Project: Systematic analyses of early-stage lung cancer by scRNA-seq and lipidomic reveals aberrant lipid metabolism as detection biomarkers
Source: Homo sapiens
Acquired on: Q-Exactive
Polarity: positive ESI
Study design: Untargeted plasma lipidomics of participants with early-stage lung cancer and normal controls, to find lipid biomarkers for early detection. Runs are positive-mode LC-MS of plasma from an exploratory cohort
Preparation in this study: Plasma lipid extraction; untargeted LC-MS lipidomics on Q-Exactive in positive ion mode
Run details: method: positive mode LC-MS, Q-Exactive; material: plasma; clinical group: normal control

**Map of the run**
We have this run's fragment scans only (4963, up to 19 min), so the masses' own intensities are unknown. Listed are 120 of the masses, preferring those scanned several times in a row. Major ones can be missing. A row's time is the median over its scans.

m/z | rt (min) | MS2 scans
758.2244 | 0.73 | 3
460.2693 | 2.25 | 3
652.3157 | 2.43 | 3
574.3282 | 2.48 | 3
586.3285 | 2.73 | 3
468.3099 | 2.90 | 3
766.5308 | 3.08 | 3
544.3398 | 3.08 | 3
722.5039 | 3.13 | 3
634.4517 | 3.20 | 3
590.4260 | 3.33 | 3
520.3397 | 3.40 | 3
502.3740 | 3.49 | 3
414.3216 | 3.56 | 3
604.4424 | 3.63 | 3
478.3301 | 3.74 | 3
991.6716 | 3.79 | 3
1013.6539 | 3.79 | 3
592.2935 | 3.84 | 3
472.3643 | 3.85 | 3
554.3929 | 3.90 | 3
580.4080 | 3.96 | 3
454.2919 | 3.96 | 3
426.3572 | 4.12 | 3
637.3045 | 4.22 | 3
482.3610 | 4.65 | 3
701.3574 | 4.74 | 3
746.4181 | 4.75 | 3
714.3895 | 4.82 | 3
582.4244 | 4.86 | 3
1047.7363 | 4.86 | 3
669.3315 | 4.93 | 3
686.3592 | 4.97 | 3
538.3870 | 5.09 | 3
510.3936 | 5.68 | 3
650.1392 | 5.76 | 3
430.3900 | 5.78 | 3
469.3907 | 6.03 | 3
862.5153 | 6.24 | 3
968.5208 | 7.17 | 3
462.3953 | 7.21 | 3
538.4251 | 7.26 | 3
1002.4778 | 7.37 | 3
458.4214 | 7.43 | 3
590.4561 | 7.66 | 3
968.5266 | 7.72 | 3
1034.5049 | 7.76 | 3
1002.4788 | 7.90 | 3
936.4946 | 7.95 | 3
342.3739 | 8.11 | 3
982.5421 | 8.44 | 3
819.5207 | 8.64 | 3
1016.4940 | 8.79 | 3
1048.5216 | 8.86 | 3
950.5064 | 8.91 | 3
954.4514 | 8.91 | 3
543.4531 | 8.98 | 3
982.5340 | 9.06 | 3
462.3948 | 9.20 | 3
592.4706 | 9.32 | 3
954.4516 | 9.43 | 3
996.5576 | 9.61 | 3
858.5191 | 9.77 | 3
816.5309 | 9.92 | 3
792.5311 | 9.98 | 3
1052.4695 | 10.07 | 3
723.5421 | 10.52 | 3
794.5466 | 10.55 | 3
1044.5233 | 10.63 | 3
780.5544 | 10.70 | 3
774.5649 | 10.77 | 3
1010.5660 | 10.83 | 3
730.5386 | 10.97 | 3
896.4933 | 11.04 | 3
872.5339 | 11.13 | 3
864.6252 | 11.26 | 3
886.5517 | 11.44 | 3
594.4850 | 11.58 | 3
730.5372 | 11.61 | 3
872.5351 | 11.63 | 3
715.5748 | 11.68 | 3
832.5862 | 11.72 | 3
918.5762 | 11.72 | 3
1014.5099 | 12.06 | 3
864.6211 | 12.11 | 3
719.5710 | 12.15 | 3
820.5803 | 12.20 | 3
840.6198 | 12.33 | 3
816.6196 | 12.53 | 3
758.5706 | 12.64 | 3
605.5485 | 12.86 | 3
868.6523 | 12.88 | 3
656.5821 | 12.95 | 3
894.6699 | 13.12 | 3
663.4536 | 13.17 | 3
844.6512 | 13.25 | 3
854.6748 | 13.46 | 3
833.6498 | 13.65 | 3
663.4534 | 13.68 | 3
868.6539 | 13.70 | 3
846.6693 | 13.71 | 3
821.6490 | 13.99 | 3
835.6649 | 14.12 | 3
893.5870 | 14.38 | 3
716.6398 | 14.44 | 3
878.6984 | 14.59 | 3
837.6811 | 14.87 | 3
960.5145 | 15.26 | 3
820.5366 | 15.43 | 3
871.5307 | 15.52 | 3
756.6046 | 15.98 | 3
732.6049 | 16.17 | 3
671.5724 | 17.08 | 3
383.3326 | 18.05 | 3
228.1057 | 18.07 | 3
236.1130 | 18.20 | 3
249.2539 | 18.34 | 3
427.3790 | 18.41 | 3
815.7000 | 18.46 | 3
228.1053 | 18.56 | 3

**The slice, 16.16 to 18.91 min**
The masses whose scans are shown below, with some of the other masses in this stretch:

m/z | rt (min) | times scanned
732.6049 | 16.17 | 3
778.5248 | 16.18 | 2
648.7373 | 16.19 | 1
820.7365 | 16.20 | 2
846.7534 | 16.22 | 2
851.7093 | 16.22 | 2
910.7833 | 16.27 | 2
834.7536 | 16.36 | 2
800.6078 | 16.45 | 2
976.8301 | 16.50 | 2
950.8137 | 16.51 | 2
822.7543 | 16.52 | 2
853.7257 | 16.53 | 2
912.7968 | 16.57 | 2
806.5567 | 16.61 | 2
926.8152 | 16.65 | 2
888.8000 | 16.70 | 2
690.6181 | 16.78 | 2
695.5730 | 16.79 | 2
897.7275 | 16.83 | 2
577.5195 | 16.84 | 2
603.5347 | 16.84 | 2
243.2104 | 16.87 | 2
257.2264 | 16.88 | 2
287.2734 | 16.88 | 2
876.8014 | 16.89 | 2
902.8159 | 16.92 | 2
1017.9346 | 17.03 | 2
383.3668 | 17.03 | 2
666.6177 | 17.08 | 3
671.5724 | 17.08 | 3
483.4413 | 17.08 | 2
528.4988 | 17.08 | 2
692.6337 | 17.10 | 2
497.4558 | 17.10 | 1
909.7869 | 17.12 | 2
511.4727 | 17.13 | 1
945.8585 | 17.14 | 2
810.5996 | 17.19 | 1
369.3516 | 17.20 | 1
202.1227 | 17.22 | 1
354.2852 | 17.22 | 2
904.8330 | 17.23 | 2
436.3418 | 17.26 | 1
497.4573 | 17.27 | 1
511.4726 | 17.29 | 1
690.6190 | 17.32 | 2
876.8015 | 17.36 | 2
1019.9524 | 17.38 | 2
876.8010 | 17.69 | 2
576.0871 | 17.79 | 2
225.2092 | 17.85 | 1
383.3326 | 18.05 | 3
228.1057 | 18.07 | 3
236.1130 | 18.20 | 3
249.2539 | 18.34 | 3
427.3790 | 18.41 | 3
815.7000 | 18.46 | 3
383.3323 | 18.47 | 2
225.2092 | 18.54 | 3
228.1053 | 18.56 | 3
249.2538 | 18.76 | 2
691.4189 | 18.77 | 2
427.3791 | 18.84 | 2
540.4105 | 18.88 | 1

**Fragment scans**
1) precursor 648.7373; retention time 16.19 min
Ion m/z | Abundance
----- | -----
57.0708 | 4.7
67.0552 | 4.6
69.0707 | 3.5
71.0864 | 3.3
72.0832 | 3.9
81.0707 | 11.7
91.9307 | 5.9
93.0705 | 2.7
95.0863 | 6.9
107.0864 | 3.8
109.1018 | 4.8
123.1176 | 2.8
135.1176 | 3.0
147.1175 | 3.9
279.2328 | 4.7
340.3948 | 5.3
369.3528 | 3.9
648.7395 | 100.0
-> Low-mass fragments fit 147.1175 C11H15+, 135.1176 C10H15+, 123.1176 C9H15+, 109.1018 C8H13+, 107.0864 C8H11+, 95.0863 C7H11+, 93.0705 C7H9+, 81.0707 C6H9+, 71.0864 C5H11+, 69.0707 C5H9+, 67.0552 C5H7+, 57.0708 C4H9+.

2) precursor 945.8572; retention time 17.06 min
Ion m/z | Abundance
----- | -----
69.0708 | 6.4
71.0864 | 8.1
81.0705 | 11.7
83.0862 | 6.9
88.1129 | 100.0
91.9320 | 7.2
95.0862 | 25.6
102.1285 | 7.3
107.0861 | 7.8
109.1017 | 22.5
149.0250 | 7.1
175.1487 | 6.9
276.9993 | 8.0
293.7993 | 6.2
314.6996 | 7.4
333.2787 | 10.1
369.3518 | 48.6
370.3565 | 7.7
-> Composition C59H113N2O6+; not identified further. Another ion of the same compound would help confirm this. Confidence 0.90.
Peak formulas, by exact mass: 69.0708 = C5H9+; 71.0864 = C5H11+; 81.0705 = C6H9+; 83.0862 = C6H11+; 88.1129 = C5H14N+; 95.0862 = C7H11+; 102.1285 = C6H16N+; 107.0861 = C8H11+; 109.1017 = C8H13+; 149.0250 = C8H5O3+; 175.1487 = C13H19+

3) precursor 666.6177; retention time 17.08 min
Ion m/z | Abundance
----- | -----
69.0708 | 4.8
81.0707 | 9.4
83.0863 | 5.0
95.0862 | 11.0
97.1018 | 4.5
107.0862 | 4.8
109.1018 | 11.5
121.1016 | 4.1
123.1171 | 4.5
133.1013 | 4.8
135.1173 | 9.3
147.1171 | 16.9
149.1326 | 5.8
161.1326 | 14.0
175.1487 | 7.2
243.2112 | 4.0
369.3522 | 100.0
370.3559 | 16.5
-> Lipid: CE 18:2 (C45H76O2, [M+NH4]+).
Peak formulas, by exact mass: 69.0708 = C5H9+; 81.0707 = C6H9+; 83.0863 = C6H11+; 95.0862 = C7H11+; 97.1018 = C7H13+; 107.0862 = C8H11+; 109.1018 = C8H13+; 121.1016 = C9H13+; 123.1171 = C9H15+; 133.1013 = C10H13+; 135.1173 = C10H15+; 147.1171 = C11H15+; 149.1326 = C11H17+; 161.1326 = C12H17+; 175.1487 = C13H19+; 243.2112 = C18H27+; 369.3522 = C27H45+

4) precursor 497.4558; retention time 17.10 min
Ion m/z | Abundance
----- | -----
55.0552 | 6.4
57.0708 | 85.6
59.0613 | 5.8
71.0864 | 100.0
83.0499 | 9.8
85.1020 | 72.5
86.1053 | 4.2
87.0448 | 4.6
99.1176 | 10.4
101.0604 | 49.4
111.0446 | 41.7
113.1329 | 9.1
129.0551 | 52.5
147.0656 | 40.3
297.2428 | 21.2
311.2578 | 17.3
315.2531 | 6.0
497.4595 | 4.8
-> Composition C31H61O4+; not identified further. Confidence 0.98. Class: Fatty Acyls.
Peak formulas, by exact mass: 55.0552 = C4H7+; 57.0708 = C4H9+; 71.0864 = C5H11+; 83.0499 = C5H7O+; 85.1020 = C6H13+; 87.0448 = C4H7O2+; 99.1176 = C7H15+; 101.0604 = C5H9O2+; 111.0446 = C6H7O2+; 113.1329 = C8H17+; 129.0551 = C6H9O3+; 147.0656 = C6H11O4+; 297.2428 = C18H33O3+; 311.2578 = C19H35O3+; 315.2531 = C18H35O4+; 497.4595 = C31H61O4+ precursor

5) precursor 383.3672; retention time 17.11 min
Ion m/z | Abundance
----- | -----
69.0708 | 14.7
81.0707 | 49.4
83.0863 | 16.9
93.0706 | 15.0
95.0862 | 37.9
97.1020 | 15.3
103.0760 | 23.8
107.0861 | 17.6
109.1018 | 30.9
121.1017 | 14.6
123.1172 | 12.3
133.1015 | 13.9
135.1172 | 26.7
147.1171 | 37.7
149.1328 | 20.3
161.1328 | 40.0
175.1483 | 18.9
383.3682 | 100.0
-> Composition C28H47+; not identified further. Confidence 1.00.
Ranked candidates: Campesterol, CC(C)C(C)CCC(C)C1CCC2C3CC=C4CC(O)CCC4(C)C3CCC12C as [M+H-H2O]+ (0.26); 6alpha-hydroxycampestanol, CC(C)C(C)CCC(C)C1CCC2C3CC(O)C4CC(O)CCC4(C)C3CCC12C as [M+H-2H2O]+ (0.04); something else (0.70)
Peak formulas, by exact mass: 69.0708 = C5H9+; 81.0707 = C6H9+; 83.0863 = C6H11+; 93.0706 = C7H9+; 95.0862 = C7H11+; 97.1020 = C7H13+; 107.0861 = C8H11+; 109.1018 = C8H13+; 121.1017 = C9H13+; 123.1172 = C9H15+; 133.1015 = C10H13+; 135.1172 = C10H15+; 147.1171 = C11H15+; 149.1328 = C11H17+; 161.1328 = C12H17+; 175.1483 = C13H19+; 383.3682 = C28H47+ precursor

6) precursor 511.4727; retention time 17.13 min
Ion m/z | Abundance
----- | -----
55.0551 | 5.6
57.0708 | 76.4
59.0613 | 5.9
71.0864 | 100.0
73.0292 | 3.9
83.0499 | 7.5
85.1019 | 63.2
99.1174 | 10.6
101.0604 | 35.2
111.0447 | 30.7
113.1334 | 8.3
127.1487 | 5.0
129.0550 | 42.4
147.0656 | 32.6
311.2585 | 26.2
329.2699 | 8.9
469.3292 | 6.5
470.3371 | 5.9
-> Composition C32H63O4+; not identified further. Confidence 0.99. Class: Fatty Acyls.
Peak formulas, by exact mass: 55.0551 = C4H7+; 57.0708 = C4H9+; 71.0864 = C5H11+; 83.0499 = C5H7O+; 85.1019 = C6H13+; 99.1174 = C7H15+; 101.0604 = C5H9O2+; 111.0447 = C6H7O2+; 113.1334 = C8H17+; 127.1487 = C9H19+; 129.0550 = C6H9O3+; 147.0656 = C6H11O4+; 311.2585 = C19H35O3+; 329.2699 = C19H37O4+

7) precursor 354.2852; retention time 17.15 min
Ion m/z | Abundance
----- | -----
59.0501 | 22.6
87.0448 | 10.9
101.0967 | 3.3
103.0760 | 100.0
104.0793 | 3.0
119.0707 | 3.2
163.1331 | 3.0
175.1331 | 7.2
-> Likely formula C17H36O6 ([M+NH4]+, ion C17H40NO6+). Confidence 0.95.
Ranked candidates for C17H36O6 [M+NH4]+: CCCCOCCOCCOCOCCOCCOCCCC (0.42); something else (0.58)
Peak formulas, by exact mass: 59.0501 = C3H7O+; 87.0448 = C4H7O2+; 103.0760 = C5H11O2+; 175.1331 = C9H19O3+

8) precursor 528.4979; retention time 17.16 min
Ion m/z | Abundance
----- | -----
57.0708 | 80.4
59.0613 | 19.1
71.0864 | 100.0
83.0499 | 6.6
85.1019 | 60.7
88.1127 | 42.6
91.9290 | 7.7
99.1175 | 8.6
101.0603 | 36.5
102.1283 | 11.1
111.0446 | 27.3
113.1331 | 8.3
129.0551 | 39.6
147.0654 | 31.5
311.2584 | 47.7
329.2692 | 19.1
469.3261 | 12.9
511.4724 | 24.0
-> Composition C32H66NO4+; not identified further. Confidence 1.00. Class: Fatty Acyls.
Peak formulas, by exact mass: 57.0708 = C4H9+; 71.0864 = C5H11+; 83.0499 = C5H7O+; 85.1019 = C6H13+; 99.1175 = C7H15+; 101.0603 = C5H9O2+; 111.0446 = C6H7O2+; 113.1331 = C8H17+; 129.0551 = C6H9O3+; 147.0654 = C6H11O4+; 329.2692 = C19H37O4+; 511.4724 = C32H63O4+ (loss of NH3)

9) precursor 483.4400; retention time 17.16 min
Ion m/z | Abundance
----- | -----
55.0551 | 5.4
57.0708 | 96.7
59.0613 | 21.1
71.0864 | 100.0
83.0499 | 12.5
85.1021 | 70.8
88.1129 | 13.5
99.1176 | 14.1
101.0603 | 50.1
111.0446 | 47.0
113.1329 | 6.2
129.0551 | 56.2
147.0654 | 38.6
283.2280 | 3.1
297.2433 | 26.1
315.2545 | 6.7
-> Likely formula C30H58O4 ([M+H]+, ion C30H59O4+). Confidence 0.98. Class: Fatty Acyls.
Ranked candidates for C30H58O4 [M+H]+: bis(10-methylundecyl) hexanedioate, CC(C)CCCCCCCCCOC(=O)CCCCC(=O)OCCCCCCCCCC(C)C (0.24); didodecyl hexanedioate, CCCCCCCCCCCCOC(=O)CCCCC(=O)OCCCCCCCCCCCC (0.09); bis(2-ethyldecyl) hexanedioate, CCCCCCCCC(CC)COC(=O)CCCCC(=O)OCC(CC)CCCCCCCC (0.05); bis(2-butyloctyl) hexanedioate, CCCCCCC(CCCC)COC(=O)CCCCC(=O)OCC(CCCC)CCCCCC (0.04); something else (0.58)
Peak formulas, by exact mass: 55.0551 = C4H7+; 57.0708 = C4H9+; 71.0864 = C5H11+; 83.0499 = C5H7O+; 85.1021 = C6H13+; 99.1176 = C7H15+; 101.0603 = C5H9O2+; 111.0446 = C6H7O2+; 113.1329 = C8H17+; 129.0551 = C6H9O3+; 147.0654 = C6H11O4+; 297.2433 = C18H33O3+; 315.2545 = C18H35O4+

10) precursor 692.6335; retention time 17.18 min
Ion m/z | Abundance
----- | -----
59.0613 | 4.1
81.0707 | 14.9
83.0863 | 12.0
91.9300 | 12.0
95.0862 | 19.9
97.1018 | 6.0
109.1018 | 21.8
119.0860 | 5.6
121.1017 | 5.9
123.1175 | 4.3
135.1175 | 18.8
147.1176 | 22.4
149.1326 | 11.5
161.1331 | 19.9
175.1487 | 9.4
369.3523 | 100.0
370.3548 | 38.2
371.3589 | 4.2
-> Level 3: CE 20:3 | C47H78O2 | [M+NH4]+.
Peak formulas, by exact mass: 81.0707 = C6H9+; 83.0863 = C6H11+; 95.0862 = C7H11+; 97.1018 = C7H13+; 109.1018 = C8H13+; 119.0860 = C9H11+; 121.1017 = C9H13+; 123.1175 = C9H15+; 135.1175 = C10H15+; 147.1176 = C11H15+; 149.1326 = C11H17+; 161.1331 = C12H17+; 175.1487 = C13H19+; 369.3523 = C27H45+

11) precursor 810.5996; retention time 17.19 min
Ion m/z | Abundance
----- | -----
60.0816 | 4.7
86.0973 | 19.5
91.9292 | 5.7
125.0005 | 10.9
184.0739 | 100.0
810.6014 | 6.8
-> Level 3: PC 38:4 | C46H84NO8P | [M+H]+. Only the total of carbons and double bonds is known.
Peak formulas, by exact mass: 60.0816 = C3H10N+; 86.0973 = C5H12N+; 125.0005 = C2H6O4P+; 810.6014 = C46H85NO8P+ precursor

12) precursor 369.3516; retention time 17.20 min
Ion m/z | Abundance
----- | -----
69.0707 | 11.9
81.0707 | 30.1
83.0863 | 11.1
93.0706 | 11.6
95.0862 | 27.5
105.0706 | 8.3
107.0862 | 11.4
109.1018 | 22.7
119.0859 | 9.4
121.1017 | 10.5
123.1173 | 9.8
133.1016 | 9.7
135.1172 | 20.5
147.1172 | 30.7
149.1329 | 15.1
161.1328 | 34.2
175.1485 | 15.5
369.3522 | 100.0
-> Composition C27H45+; not identified further. Confidence 1.00. Class: Steroids and steroid derivatives. Possibly formed in the source.
Peak formulas, by exact mass: 69.0707 = C5H9+; 81.0707 = C6H9+; 83.0863 = C6H11+; 93.0706 = C7H9+; 95.0862 = C7H11+; 105.0706 = C8H9+; 107.0862 = C8H11+; 109.1018 = C8H13+; 119.0859 = C9H11+; 121.1017 = C9H13+; 123.1173 = C9H15+; 133.1016 = C10H13+; 135.1172 = C10H15+; 147.1172 = C11H15+; 149.1329 = C11H17+; 161.1328 = C12H17+; 175.1485 = C13H19+; 369.3522 = C27H45+ precursor

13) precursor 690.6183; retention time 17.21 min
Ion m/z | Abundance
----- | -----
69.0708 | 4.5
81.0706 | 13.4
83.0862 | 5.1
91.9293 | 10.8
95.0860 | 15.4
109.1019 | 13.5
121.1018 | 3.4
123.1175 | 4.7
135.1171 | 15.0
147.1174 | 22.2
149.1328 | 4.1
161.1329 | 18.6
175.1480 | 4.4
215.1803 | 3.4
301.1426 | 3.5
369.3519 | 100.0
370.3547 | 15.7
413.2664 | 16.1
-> Fragments are those of a cholesteryl ester. Mass fits CE 20:4, C47H76O2, as [M+NH4]+.
Peak formulas, by exact mass: 69.0708 = C5H9+; 81.0706 = C6H9+; 83.0862 = C6H11+; 95.0860 = C7H11+; 109.1019 = C8H13+; 123.1175 = C9H15+; 135.1171 = C10H15+; 147.1174 = C11H15+; 149.1328 = C11H17+; 161.1329 = C12H17+; 175.1480 = C13H19+; 369.3519 = C27H45+

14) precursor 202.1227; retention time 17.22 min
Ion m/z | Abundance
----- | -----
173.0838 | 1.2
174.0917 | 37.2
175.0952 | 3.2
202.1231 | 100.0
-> Composition C13H16NO+; not identified further. Confidence 1.00.
Peak formulas, by exact mass: 174.0917 = C11H12NO+ (loss of C2H4); 202.1231 = C13H16NO+ precursor

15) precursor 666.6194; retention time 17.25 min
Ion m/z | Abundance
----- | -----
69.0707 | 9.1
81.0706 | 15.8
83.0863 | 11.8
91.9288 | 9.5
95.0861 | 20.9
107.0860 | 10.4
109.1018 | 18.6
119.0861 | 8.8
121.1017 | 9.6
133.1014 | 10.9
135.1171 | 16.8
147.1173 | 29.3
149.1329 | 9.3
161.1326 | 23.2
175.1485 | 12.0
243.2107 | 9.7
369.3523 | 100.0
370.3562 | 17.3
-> Level 3: CE 18:2 | C45H76O2 | [M+NH4]+. Double-bond position and branching are not determined.
Peak formulas, by exact mass: 69.0707 = C5H9+; 81.0706 = C6H9+; 83.0863 = C6H11+; 95.0861 = C7H11+; 107.0860 = C8H11+; 109.1018 = C8H13+; 119.0861 = C9H11+; 121.1017 = C9H13+; 133.1014 = C10H13+; 135.1171 = C10H15+; 147.1173 = C11H15+; 149.1329 = C11H17+; 161.1326 = C12H17+; 175.1485 = C13H19+; 243.2107 = C18H27+; 369.3523 = C27H45+

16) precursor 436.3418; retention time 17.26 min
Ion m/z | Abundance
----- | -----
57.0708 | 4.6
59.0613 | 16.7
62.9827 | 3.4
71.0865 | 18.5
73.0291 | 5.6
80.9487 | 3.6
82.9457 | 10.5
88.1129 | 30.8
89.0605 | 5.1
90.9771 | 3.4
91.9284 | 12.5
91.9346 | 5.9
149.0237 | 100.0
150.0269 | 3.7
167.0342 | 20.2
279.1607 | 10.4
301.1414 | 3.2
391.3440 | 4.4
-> Composition C26H46NO4+; not identified further. Confidence 0.98.
Peak formulas, by exact mass: 57.0708 = C4H9+; 71.0865 = C5H11+; 73.0291 = C3H5O2+; 149.0237 = C8H5O3+; 167.0342 = C8H7O4+; 279.1607 = C16H23O4+

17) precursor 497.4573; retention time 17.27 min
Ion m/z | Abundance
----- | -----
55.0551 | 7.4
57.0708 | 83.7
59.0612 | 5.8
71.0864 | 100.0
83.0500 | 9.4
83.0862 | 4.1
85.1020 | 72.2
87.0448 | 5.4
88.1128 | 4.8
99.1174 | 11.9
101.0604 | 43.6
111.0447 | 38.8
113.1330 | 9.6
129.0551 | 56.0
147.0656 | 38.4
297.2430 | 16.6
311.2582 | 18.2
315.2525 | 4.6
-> Composition C31H61O4+; not identified further. Confidence 0.99.
Peak formulas, by exact mass: 55.0551 = C4H7+; 57.0708 = C4H9+; 71.0864 = C5H11+; 83.0500 = C5H7O+; 83.0862 = C6H11+; 85.1020 = C6H13+; 87.0448 = C4H7O2+; 99.1174 = C7H15+; 101.0604 = C5H9O2+; 111.0447 = C6H7O2+; 113.1330 = C8H17+; 129.0551 = C6H9O3+; 147.0656 = C6H11O4+; 297.2430 = C18H33O3+; 311.2582 = C19H35O3+; 315.2525 = C18H35O4+

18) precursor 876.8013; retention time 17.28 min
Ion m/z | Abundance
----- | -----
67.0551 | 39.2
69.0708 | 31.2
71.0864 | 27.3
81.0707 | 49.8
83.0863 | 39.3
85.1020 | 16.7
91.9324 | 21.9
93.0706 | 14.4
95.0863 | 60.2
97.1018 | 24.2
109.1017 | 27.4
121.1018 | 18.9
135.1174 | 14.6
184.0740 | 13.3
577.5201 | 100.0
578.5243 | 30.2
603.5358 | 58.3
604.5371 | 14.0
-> [M+NH4]+ of TG 52:2, C55H102O6 (rule-based lipid annotation).
Peak formulas, by exact mass: 67.0551 = C5H7+; 69.0708 = C5H9+; 71.0864 = C5H11+; 81.0707 = C6H9+; 83.0863 = C6H11+; 85.1020 = C6H13+; 93.0706 = C7H9+; 95.0863 = C7H11+; 97.1018 = C7H13+; 109.1017 = C8H13+; 121.1018 = C9H13+; 135.1174 = C10H15+; 577.5201 = C37H69O4+; 603.5358 = C39H71O4+

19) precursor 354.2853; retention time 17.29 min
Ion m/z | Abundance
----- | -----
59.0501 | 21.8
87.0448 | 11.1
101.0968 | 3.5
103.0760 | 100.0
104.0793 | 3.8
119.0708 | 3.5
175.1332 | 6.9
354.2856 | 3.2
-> Likely formula C17H36O6 ([M+NH4]+, ion C17H40NO6+). Confidence 0.95. Class: Organooxygen compounds.
Ranked candidates for C17H36O6 [M+NH4]+: CCCCOCCOCCOCOCCOCCOCCCC (0.42); something else (0.58)
Peak formulas, by exact mass: 59.0501 = C3H7O+; 87.0448 = C4H7O2+; 103.0760 = C5H11O2+; 175.1332 = C9H19O3+; 354.2856 = C17H40NO6+ precursor

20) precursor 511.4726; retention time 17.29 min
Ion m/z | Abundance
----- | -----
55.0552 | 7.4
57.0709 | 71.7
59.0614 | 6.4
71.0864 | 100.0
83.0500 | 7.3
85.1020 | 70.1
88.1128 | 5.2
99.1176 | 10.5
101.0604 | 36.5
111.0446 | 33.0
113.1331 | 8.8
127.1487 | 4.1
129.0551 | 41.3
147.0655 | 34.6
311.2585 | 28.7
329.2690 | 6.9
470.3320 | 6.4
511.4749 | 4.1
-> Composition C32H63O4+; not identified further. Confidence 0.99. Class: Fatty Acyls.
Peak formulas, by exact mass: 55.0552 = C4H7+; 57.0709 = C4H9+; 71.0864 = C5H11+; 83.0500 = C5H7O+; 85.1020 = C6H13+; 99.1176 = C7H15+; 101.0604 = C5H9O2+; 111.0446 = C6H7O2+; 113.1331 = C8H17+; 127.1487 = C9H19+; 129.0551 = C6H9O3+; 147.0655 = C6H11O4+; 311.2585 = C19H35O3+; 329.2690 = C19H37O4+; 511.4749 = C32H63O4+ precursor

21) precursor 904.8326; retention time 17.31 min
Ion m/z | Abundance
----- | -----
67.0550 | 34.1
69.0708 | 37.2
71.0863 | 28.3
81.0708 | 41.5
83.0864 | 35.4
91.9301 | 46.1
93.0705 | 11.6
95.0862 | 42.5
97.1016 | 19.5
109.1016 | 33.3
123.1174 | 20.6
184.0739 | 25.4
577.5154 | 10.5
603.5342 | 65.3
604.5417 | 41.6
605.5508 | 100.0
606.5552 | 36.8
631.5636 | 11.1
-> Lipid: TG 54:2 (C57H106O6, [M+NH4]+). Sum composition; the individual chains are not resolved.
Peak formulas, by exact mass: 67.0550 = C5H7+; 69.0708 = C5H9+; 71.0863 = C5H11+; 81.0708 = C6H9+; 83.0864 = C6H11+; 93.0705 = C7H9+; 95.0862 = C7H11+; 97.1016 = C7H13+; 109.1016 = C8H13+; 123.1174 = C9H15+; 603.5342 = C39H71O4+; 605.5508 = C39H73O4+

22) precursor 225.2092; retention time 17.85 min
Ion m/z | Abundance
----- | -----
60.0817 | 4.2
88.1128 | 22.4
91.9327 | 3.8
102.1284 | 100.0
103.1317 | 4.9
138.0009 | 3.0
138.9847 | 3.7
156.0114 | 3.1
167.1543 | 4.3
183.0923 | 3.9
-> Tentative formulas, best first: C12H25N4+ 0.12. Low-mass fragments fit 102.1284 C6H16N+, 88.1128 C5H14N+.

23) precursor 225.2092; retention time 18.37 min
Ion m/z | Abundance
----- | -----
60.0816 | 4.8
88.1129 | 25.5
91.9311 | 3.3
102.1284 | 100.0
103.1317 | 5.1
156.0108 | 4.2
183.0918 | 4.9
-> Tentative formulas, best first: C12H25N4+ 0.26. Low-mass fragments fit 102.1284 C6H16N+, 88.1129 C5H14N+.

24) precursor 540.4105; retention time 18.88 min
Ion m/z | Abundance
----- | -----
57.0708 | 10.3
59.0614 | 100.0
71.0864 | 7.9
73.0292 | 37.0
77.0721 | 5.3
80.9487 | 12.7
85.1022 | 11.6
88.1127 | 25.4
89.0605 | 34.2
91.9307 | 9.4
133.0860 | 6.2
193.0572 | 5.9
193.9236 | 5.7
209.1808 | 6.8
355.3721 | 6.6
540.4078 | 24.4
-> Low-mass fragments fit 89.0605 C4H9O2+, 88.1127 C5H14N+, 85.1022 C6H13+, 77.0721 C2H9N2O+, 73.0292 C3H5O2+, 71.0864 C5H11+, 59.0614 C2H7N2+, 57.0708 C4H9+. Possible markers: 89.0605 (polyethylene glycol unit).

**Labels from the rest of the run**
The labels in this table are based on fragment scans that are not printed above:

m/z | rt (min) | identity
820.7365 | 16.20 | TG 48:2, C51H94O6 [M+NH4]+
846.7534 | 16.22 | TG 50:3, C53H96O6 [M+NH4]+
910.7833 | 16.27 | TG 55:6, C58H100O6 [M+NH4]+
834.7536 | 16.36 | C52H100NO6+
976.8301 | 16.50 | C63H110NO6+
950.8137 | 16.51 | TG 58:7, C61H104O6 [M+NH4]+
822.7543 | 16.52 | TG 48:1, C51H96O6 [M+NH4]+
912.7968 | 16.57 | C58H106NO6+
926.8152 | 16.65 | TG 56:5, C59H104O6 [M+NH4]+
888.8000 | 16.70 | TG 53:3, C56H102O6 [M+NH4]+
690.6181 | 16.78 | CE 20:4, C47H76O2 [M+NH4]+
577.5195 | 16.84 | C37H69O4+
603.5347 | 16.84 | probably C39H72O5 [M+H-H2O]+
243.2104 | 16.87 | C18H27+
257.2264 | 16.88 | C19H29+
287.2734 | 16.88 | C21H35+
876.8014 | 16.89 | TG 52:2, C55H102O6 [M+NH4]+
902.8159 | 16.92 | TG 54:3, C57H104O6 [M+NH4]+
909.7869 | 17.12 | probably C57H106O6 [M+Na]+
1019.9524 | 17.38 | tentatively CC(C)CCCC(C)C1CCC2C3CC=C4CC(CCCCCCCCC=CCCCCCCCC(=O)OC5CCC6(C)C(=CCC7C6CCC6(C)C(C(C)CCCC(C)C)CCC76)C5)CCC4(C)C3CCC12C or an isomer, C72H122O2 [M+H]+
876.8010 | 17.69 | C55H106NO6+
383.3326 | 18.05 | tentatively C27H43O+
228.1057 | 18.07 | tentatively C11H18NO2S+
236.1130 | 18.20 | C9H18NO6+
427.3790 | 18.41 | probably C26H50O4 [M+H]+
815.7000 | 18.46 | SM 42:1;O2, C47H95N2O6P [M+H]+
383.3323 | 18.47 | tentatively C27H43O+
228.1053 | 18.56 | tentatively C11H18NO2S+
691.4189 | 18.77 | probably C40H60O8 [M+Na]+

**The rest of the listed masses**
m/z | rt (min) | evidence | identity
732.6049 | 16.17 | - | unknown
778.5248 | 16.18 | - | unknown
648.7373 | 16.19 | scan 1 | unknown
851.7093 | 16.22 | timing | probably [M+Na]+ of the molecule that gives 846.7534 (TG 50:3)
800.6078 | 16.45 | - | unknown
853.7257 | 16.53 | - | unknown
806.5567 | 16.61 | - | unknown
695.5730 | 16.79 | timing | probably [M+Na]+ of the molecule that gives 690.6181 (CE 20:4)
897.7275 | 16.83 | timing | probably [M+K]+ of the molecule that gives 876.8014 (TG 52:2)
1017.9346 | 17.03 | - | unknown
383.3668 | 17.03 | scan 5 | C28H47+
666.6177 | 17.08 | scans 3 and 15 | CE 18:2, C45H76O2 [M+NH4]+
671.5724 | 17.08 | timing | probably [M+Na]+ of the molecule that gives 666.6177 (CE 18:2)
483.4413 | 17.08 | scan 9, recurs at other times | probably C30H58O4 [M+H]+ (perhaps background, or a peak's tail)
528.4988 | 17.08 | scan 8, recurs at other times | C32H66NO4+ (perhaps background, or a peak's tail)
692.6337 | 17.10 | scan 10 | CE 20:3, C47H78O2 [M+NH4]+
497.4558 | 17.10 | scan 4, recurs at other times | C31H61O4+ (perhaps background, or a peak's tail)
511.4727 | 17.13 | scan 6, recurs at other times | C32H63O4+ (perhaps background, or a peak's tail)
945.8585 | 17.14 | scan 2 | probably C59H113N2O6+
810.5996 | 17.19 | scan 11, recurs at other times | PC 38:4, C46H84NO8P [M+H]+ (perhaps background, or a peak's tail)
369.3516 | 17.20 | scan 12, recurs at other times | C27H45+ (perhaps background, or a peak's tail)
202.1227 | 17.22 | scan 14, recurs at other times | C13H16NO+ (perhaps background, or a peak's tail)
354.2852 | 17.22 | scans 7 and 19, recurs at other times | probably C17H36O6 [M+NH4]+ (perhaps background, or a peak's tail)
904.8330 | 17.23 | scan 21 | TG 54:2, C57H106O6 [M+NH4]+
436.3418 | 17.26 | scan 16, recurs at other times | C26H46NO4+ (perhaps background, or a peak's tail)
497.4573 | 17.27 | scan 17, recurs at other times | C31H61O4+ (perhaps background, or a peak's tail)
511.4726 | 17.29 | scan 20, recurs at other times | C32H63O4+ (perhaps background, or a peak's tail)
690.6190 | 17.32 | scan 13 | CE 20:4, C47H76O2 [M+NH4]+
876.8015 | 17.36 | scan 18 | TG 52:2, C55H102O6 [M+NH4]+
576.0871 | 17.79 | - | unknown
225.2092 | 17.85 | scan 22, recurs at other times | unknown (perhaps background, or a peak's tail)
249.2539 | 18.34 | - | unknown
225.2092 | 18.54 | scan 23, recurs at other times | unknown (perhaps background, or a peak's tail)
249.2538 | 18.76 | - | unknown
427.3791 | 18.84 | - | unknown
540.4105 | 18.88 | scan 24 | unknown

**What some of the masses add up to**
- At 16.22 min, 2 masses probably come from one molecule, TG 50:3 (C53H96O6): 846.7534 [M+NH4]+ and 851.7093 [M+Na]+.
- At 16.78 min, 2 masses probably come from one molecule, CE 20:4 (C47H76O2): 690.6181 [M+NH4]+ and 695.5730 [M+Na]+.
- At 16.89 min, 2 masses probably come from one molecule, TG 52:2 (C55H102O6): 876.8014 [M+NH4]+ and 897.7275 [M+K]+.
- At 17.08 min, 2 masses probably come from one molecule, CE 18:2 (C45H76O2): 666.6177 [M+NH4]+ and 671.5724 [M+Na]+.